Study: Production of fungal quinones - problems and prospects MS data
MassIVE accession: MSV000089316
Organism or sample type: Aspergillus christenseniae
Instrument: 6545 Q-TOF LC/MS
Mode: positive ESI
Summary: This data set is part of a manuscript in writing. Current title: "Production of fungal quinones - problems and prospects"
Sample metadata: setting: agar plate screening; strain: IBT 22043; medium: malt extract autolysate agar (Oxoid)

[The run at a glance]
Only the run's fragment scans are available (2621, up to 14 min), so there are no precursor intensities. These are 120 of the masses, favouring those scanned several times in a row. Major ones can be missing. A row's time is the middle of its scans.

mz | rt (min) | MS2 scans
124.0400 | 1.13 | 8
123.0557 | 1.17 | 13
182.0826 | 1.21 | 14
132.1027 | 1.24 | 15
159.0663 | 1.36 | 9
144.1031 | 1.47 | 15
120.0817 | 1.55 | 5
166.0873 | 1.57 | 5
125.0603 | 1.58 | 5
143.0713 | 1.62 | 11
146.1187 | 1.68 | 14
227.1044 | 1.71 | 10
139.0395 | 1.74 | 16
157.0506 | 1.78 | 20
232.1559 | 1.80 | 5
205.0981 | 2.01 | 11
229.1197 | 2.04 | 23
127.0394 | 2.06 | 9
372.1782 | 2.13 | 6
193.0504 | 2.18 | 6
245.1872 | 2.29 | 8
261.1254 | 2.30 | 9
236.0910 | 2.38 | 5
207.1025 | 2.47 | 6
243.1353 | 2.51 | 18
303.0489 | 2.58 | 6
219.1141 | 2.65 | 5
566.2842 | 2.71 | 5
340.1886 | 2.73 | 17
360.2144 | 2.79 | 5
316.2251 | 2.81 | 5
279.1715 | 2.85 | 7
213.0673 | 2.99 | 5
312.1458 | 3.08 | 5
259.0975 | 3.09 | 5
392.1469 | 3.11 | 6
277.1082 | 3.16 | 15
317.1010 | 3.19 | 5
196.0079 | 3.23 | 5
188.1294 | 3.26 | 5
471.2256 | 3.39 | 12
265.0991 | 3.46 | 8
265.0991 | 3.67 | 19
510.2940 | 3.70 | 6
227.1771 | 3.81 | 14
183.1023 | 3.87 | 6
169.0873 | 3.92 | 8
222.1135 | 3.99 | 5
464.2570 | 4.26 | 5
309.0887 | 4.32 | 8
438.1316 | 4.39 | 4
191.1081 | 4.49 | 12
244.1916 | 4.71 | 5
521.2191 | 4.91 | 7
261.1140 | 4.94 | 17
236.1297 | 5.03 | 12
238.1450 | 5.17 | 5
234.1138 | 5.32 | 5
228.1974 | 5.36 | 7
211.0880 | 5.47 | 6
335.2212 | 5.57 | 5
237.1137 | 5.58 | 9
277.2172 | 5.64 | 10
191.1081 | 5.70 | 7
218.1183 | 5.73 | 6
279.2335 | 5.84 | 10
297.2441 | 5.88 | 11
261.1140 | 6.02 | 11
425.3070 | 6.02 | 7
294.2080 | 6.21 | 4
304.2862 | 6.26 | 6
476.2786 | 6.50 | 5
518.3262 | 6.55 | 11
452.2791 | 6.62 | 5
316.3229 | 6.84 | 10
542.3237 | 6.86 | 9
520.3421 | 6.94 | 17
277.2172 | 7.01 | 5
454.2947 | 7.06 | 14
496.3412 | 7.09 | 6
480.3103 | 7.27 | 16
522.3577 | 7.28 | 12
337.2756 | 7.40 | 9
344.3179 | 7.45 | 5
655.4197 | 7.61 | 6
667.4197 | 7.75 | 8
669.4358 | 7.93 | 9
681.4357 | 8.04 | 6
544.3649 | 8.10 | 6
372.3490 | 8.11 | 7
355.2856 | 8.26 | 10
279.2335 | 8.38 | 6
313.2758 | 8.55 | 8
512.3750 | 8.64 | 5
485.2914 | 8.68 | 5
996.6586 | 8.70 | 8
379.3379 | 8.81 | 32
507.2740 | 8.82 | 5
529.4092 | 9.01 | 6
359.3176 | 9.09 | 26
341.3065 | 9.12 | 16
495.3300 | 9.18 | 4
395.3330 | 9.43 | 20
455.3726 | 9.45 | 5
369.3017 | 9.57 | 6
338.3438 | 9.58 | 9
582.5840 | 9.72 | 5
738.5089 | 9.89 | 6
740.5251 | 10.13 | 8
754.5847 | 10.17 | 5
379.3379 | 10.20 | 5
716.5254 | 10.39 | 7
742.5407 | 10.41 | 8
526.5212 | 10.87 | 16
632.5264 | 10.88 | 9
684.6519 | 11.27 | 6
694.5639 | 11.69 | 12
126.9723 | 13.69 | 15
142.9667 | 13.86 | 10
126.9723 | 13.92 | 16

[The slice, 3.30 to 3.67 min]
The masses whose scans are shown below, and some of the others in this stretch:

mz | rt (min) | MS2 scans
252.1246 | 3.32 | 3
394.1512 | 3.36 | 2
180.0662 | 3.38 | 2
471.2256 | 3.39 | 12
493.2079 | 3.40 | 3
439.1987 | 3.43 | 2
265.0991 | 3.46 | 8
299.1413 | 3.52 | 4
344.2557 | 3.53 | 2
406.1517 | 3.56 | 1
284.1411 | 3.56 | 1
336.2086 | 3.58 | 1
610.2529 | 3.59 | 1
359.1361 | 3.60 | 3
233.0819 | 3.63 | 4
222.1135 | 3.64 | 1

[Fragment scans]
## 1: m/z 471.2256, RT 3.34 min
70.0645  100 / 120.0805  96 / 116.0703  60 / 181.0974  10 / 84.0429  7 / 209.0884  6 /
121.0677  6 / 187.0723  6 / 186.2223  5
The ion is C24H31N4O6+. Confidence 0.99. Class: Polypeptides.
Assigned peaks:
  120.0805 = C8H10N+
  116.0703 = C5H10NO2+
  84.0429 = C4H6NO+
  70.0645 = C4H8N+

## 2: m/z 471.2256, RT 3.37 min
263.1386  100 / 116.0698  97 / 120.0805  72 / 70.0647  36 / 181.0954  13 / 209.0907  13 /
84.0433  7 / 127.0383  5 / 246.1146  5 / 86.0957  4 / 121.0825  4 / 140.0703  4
C24H31N4O6+; most likely C24H30N4O6 as [M+H]+. No structure assigned. Confidence 0.94. Class: Polypeptides.
Structure candidates, most likely first:
  0.07 O=C1CCC(C(=O)N2CCCC2C(=O)NC(Cc2ccccc2)C(=O)N2CCCC2C(=O)O)N1 as [M+H]+ (in silico)
  0.05 O=C1CCC(C(=O)N2CCCC2C(=O)N2CCCC2C(=O)NC(Cc2ccccc2)C(=O)O)N1 as [M+H]+ (in silico)
  0.03 NC(CCC(=O)O)C(=O)N1CCCC1C(=O)NC(Cc1ccccc1)C(=O)N1CCCC1C(=O)O as [M+H-H2O]+ (in silico)
  0.85 not listed
Assigned peaks:
  263.1386 = C14H19N2O3+
  209.0907 = C10H13N2O3+
  181.0954 = C9H13N2O2+
  140.0703 = C7H10NO2+
  127.0383 = C6H7O3+
  120.0805 = C8H10N+
  116.0698 = C5H10NO2+
  86.0957 = C5H12N+
  84.0433 = C4H6NO+
  70.0647 = C4H8N+

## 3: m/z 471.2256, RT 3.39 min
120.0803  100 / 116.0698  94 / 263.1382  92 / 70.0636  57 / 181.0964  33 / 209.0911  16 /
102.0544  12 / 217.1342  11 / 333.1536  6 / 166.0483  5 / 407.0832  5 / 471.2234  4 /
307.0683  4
C24H31N4O6+; most likely C24H30N4O6 as [M+H]+. No structure assigned. Confidence 0.94. Class: Polypeptides.
Structure candidates, most likely first:
  0.07 O=C1CCC(C(=O)N2CCCC2C(=O)NC(Cc2ccccc2)C(=O)N2CCCC2C(=O)O)N1 as [M+H]+ (in silico)
  0.05 O=C1CCC(C(=O)N2CCCC2C(=O)N2CCCC2C(=O)NC(Cc2ccccc2)C(=O)O)N1 as [M+H]+ (in silico)
  0.03 NC(CCC(=O)O)C(=O)N1CCCC1C(=O)NC(Cc1ccccc1)C(=O)N1CCCC1C(=O)O as [M+H-H2O]+ (in silico)
  0.85 not listed
Assigned peaks:
  471.2234 = C24H31N4O6+ (precursor)
  333.1536 = C16H21N4O4+
  263.1382 = C14H19N2O3+
  209.0911 = C10H13N2O3+
  181.0964 = C9H13N2O2+
  166.0483 = C8H8NO3+
  120.0803 = C8H10N+
  116.0698 = C5H10NO2+
  102.0544 = C4H8NO2+

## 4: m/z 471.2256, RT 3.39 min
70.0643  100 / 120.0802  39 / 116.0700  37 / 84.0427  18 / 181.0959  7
C24H31N4O6+; most likely C24H30N4O6 as [M+H]+. No structure assigned. Confidence 0.92. Class: Polypeptides.
Structure candidates, most likely first:
  0.07 O=C1CCC(C(=O)N2CCCC2C(=O)NC(Cc2ccccc2)C(=O)N2CCCC2C(=O)O)N1 as [M+H]+ (in silico)
  0.05 O=C1CCC(C(=O)N2CCCC2C(=O)N2CCCC2C(=O)NC(Cc2ccccc2)C(=O)O)N1 as [M+H]+ (in silico)
  0.03 NC(CCC(=O)O)C(=O)N1CCCC1C(=O)NC(Cc1ccccc1)C(=O)N1CCCC1C(=O)O as [M+H-H2O]+ (in silico)
  0.85 not listed
Assigned peaks:
  181.0959 = C9H13N2O2+
  120.0802 = C8H10N+
  116.0700 = C5H10NO2+
  70.0643 = C4H8N+

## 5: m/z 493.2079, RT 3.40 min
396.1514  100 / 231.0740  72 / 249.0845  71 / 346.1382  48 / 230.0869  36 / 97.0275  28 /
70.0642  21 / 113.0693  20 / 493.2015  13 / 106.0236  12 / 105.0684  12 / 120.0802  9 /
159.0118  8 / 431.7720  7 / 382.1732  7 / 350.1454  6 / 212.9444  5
Comes out with scan 2, and the two masses fit one molecule, C24H30N4O6, as [M+H]+ there and [M+Na]+ here. That would make the ion C24H30N4NaO6+.
Structure candidates for C24H30N4O6 [M+Na]+, most likely first:
  0.07 O=C1CCC(C(=O)N2CCCC2C(=O)NC(Cc2ccccc2)C(=O)N2CCCC2C(=O)O)N1 (in silico)
  0.07 O=C1CCC(C(=O)N2CCCC2C(=O)N2CCCC2C(=O)NC(Cc2ccccc2)C(=O)O)N1 (in silico)
  0.86 not listed
Assigned peaks:
  493.2015 = C24H30N4NaO6+ (precursor)
  249.0845 = C12H13N2O4+
  231.0740 = C12H11N2O3+
  230.0869 = C10H13N3NaO2+
  120.0802 = C8H10N+
  113.0693 = C5H9N2O+
  105.0684 = C8H9+
  97.0275 = C5H5O2+
  70.0642 = C4H8N+

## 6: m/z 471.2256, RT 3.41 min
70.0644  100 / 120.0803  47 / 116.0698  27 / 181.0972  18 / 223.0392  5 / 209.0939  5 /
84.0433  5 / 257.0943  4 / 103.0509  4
The ion is C24H31N4O6+. Confidence 0.99.
Assigned peaks:
  257.0943 = C19H13O+
  209.0939 = C15H13O+
  120.0803 = C8H10N+
  116.0698 = C5H10NO2+
  84.0433 = C4H6NO+
  70.0644 = C4H8N+

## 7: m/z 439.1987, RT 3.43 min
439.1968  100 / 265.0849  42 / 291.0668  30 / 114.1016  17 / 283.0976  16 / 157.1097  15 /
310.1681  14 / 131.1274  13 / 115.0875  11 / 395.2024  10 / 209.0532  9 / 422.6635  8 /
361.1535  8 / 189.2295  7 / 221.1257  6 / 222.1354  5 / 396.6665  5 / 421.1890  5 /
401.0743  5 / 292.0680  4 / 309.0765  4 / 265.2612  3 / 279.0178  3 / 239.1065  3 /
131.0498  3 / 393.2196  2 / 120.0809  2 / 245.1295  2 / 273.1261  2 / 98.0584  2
Best ion formula, uncertain: C23H27N4O5+. Confidence 0.56.
Structure candidates for C23H26N4O5 [M+H]+, most likely first:
  0.21 NC(N)=NCCCCNC(=O)C1c2cc(C=CC(=O)O)ccc2OC1c1ccc(O)cc1
  0.11 NC(N)=NCCCCNC(=CC=O)c1ccc2c(c1)C(C(=O)O)C(c1ccc(O)cc1)O2
  0.09 NC(N)=NCCCCNC(=O)C=Cc1ccc2c(c1)C(C(=O)O)C(c1ccc(O)cc1)O2
  0.06 CCCC(N=CNN)NC(=CC=O)c1ccc2c(c1)C(C(=O)O)C(c1ccc(O)cc1)O2
  0.53 not listed
Assigned peaks:
  439.1968 = C23H27N4O5+ (precursor)
  361.1535 = C22H21N2O3+
  283.0976 = C20H13NO+•
  273.1261 = C20H17O+
  265.0849 = C17H13O3+
  245.1295 = C19H17+
  222.1354 = C12H18N2O2+•
  221.1257 = C12H17N2O2+
  209.0532 = C9H9N2O4+
  131.1274 = C5H15N4+
  120.0809 = C8H10N+
  114.1016 = C5H12N3+
  98.0584 = C5H8NO+

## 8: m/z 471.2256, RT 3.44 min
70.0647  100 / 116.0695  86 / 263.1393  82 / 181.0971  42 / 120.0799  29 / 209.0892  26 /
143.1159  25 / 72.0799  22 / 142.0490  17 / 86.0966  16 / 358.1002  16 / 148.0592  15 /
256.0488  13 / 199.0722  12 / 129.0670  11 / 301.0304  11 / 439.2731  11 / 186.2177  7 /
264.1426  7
C24H31N4O6+; most likely C24H30N4O6 as [M+H]+. No structure assigned. Confidence 0.91. Class: Polypeptides.
Structure candidates, most likely first:
  0.07 O=C1CCC(C(=O)N2CCCC2C(=O)NC(Cc2ccccc2)C(=O)N2CCCC2C(=O)O)N1 as [M+H]+ (in silico)
  0.05 O=C1CCC(C(=O)N2CCCC2C(=O)N2CCCC2C(=O)NC(Cc2ccccc2)C(=O)O)N1 as [M+H]+ (in silico)
  0.03 NC(CCC(=O)O)C(=O)N1CCCC1C(=O)NC(Cc1ccccc1)C(=O)N1CCCC1C(=O)O as [M+H-H2O]+ (in silico)
  0.85 not listed
Assigned peaks:
  358.1002 = C17H16N3O6+
  301.0304 = C13H7N3O6+•
  263.1393 = C17H17N3+•
  199.0722 = C11H9N3O+•
  148.0592 = C5H10NO4+
  143.1159 = C7H15N2O+
  142.0490 = C6H8NO3+
  120.0799 = C8H10N+
  116.0695 = C5H10NO2+
  86.0966 = C5H12N+
  72.0799 = C4H10N+
  70.0647 = C4H8N+

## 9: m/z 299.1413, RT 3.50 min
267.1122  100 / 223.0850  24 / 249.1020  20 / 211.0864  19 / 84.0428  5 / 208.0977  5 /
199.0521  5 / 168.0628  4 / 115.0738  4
C17H19N2O3+; most likely C17H18N2O3 as [M+H]+. No structure assigned. Confidence 0.95. Class: Harmala alkaloids.
Assigned peaks:
  267.1122 = C16H15N2O2+
  223.0850 = C14H11N2O+
  115.0738 = C6H11O2+

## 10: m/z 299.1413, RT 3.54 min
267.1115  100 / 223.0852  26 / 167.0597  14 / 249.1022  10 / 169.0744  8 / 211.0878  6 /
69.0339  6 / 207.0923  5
C17H19N2O3+; most likely C17H18N2O3 as [M+H]+. No structure assigned. Confidence 0.96. Class: Harmala alkaloids.
Assigned peaks:
  267.1115 = C16H15N2O2+
  223.0852 = C14H11N2O+
  169.0744 = C11H9N2+
  167.0597 = C11H7N2+
  69.0339 = C4H5O+

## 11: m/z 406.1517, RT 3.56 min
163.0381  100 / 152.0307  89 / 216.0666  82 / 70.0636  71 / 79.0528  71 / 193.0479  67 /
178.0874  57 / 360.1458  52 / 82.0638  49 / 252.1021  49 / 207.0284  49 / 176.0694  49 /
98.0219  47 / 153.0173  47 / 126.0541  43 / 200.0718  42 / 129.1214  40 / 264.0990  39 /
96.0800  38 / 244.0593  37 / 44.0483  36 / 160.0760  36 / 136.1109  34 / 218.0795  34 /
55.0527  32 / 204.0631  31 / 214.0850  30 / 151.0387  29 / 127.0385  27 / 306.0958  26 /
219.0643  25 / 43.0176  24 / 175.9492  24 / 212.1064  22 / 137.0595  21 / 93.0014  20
Best ion formula, uncertain: C20H24NO8+. Confidence 0.80.
Assigned peaks:
  306.0958 = C15H16NO6+
  264.0990 = C17H14NO2+
  244.0593 = C13H10NO4+
  219.0643 = C12H11O4+
  218.0795 = C12H12NO3+
  214.0850 = C13H12NO2+
  212.1064 = C14H14NO+
  207.0284 = C10H7O5+
  204.0631 = C11H10NO3+
  193.0479 = C10H9O4+
  176.0694 = C10H10NO2+
  163.0381 = C9H7O3+
  153.0173 = C7H5O4+
  151.0387 = C8H7O3+
  137.0595 = C8H9O2+
  136.1109 = C9H14N+
  127.0385 = C6H7O3+
  126.0541 = C6H8NO2+
  96.0800 = C6H10N+
  82.0638 = C5H8N+
  79.0528 = C6H7+
  44.0483 = C2H6N+
  43.0176 = C2H3O+

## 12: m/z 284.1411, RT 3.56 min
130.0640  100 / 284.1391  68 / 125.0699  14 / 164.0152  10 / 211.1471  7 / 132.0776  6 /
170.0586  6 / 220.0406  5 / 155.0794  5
[M+H]+ of C16H17N3O2. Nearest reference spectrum cyclo(L-Trp-L-Pro), O=C1NC(Cc2c[nH]c3ccccc23)C(=O)N2CCCC12; the fit is partial, so an isomer is as likely. Compound class: Organic acids and derivatives / Carboxylic acids and derivatives.
Assigned peaks:
  284.1391 = C16H18N3O2+ (precursor)
  170.0586 = C11H8NO+
  155.0794 = C7H11N2O2+
  130.0640 = C9H8N+
  125.0699 = C6H9N2O+

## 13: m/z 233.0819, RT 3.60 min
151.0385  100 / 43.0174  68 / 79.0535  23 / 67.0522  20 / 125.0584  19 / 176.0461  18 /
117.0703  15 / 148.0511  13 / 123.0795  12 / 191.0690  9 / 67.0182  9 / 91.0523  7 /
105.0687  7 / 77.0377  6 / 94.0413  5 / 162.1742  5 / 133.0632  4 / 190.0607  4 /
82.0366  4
C13H13O4+; most likely C13H12O4 as [M+H]+. No structure assigned. Confidence 0.95. Class: Benzopyrans.
Assigned peaks:
  191.0690 = C11H11O3+
  176.0461 = C10H8O3+•
  151.0385 = C8H7O3+
  148.0511 = C9H8O2+•
  133.0632 = C9H9O+
  125.0584 = C7H9O2+
  105.0687 = C8H9+
  79.0535 = C6H7+
  77.0377 = C6H5+
  67.0182 = C4H3O+
  43.0174 = C2H3O+

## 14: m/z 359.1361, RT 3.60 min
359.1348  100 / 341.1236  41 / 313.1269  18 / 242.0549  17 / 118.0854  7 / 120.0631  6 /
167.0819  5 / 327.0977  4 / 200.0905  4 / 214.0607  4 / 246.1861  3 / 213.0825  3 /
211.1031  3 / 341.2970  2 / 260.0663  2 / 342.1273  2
Precursor loses CH2O2 to 313.1269. Low-mass fragments fit 118.0854 C5H12NO2+. Formula candidates: C17H19N4O5+, score 0.21.

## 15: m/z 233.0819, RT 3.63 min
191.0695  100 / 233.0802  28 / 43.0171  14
C13H13O4+; most likely C13H12O4 as [M+H]+. No structure assigned. Confidence 0.97. Class: Benzopyrans.
Structure candidates for C13H12O4 [M+H]+, most likely first:
  0.22 Aloesone, CC(=O)Cc1cc(=O)c2c(C)cc(O)cc2o1
  0.06 2-acetonyl-5-hydroxy-7-methyl chromone, CC(=O)Cc1cc(=O)c2c(O)cc(C)cc2o1
  0.72 not listed
Assigned peaks:
  233.0802 = C13H13O4+ (precursor)
  191.0695 = C11H11O3+
  43.0171 = C2H3O+

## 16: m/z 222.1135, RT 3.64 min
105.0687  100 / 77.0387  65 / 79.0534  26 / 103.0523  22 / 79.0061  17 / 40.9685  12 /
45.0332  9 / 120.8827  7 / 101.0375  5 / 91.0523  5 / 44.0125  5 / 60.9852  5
The ion is C12H16NO3+. Confidence 0.99.
Assigned peaks:
  105.0687 = C8H9+
  101.0375 = C8H5+
  79.0534 = C6H7+
  77.0387 = C6H5+
  45.0332 = C2H5O+
  44.0125 = CH2NO+

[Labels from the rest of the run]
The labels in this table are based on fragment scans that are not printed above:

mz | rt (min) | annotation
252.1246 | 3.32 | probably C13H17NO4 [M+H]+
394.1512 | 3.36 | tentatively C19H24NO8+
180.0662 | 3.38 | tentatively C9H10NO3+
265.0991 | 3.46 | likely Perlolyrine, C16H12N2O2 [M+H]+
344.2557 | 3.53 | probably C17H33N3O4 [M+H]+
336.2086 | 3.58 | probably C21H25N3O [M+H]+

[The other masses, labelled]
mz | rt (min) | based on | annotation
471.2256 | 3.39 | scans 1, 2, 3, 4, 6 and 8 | probably C24H30N4O6 [M+H]+
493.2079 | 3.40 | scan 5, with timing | probably [M+Na]+ of the molecule that gives 471.2256 (C24H30N4O6)
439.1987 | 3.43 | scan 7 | tentatively C23H27N4O5+
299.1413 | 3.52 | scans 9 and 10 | probably C17H18N2O3 [M+H]+
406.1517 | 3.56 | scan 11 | tentatively C20H24NO8+
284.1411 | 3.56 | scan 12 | tentatively cyclo(L-Trp-L-Pro) or an isomer, C16H17N3O2 [M+H]+
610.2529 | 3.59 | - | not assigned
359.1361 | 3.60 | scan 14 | not assigned
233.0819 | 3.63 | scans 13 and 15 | probably C13H12O4 [M+H]+
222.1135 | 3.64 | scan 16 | C12H16NO3+

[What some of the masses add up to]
- At 3.39 min, 2 masses probably come from one molecule, C24H30N4O6: 471.2256 [M+H]+ and 493.2079 [M+Na]+.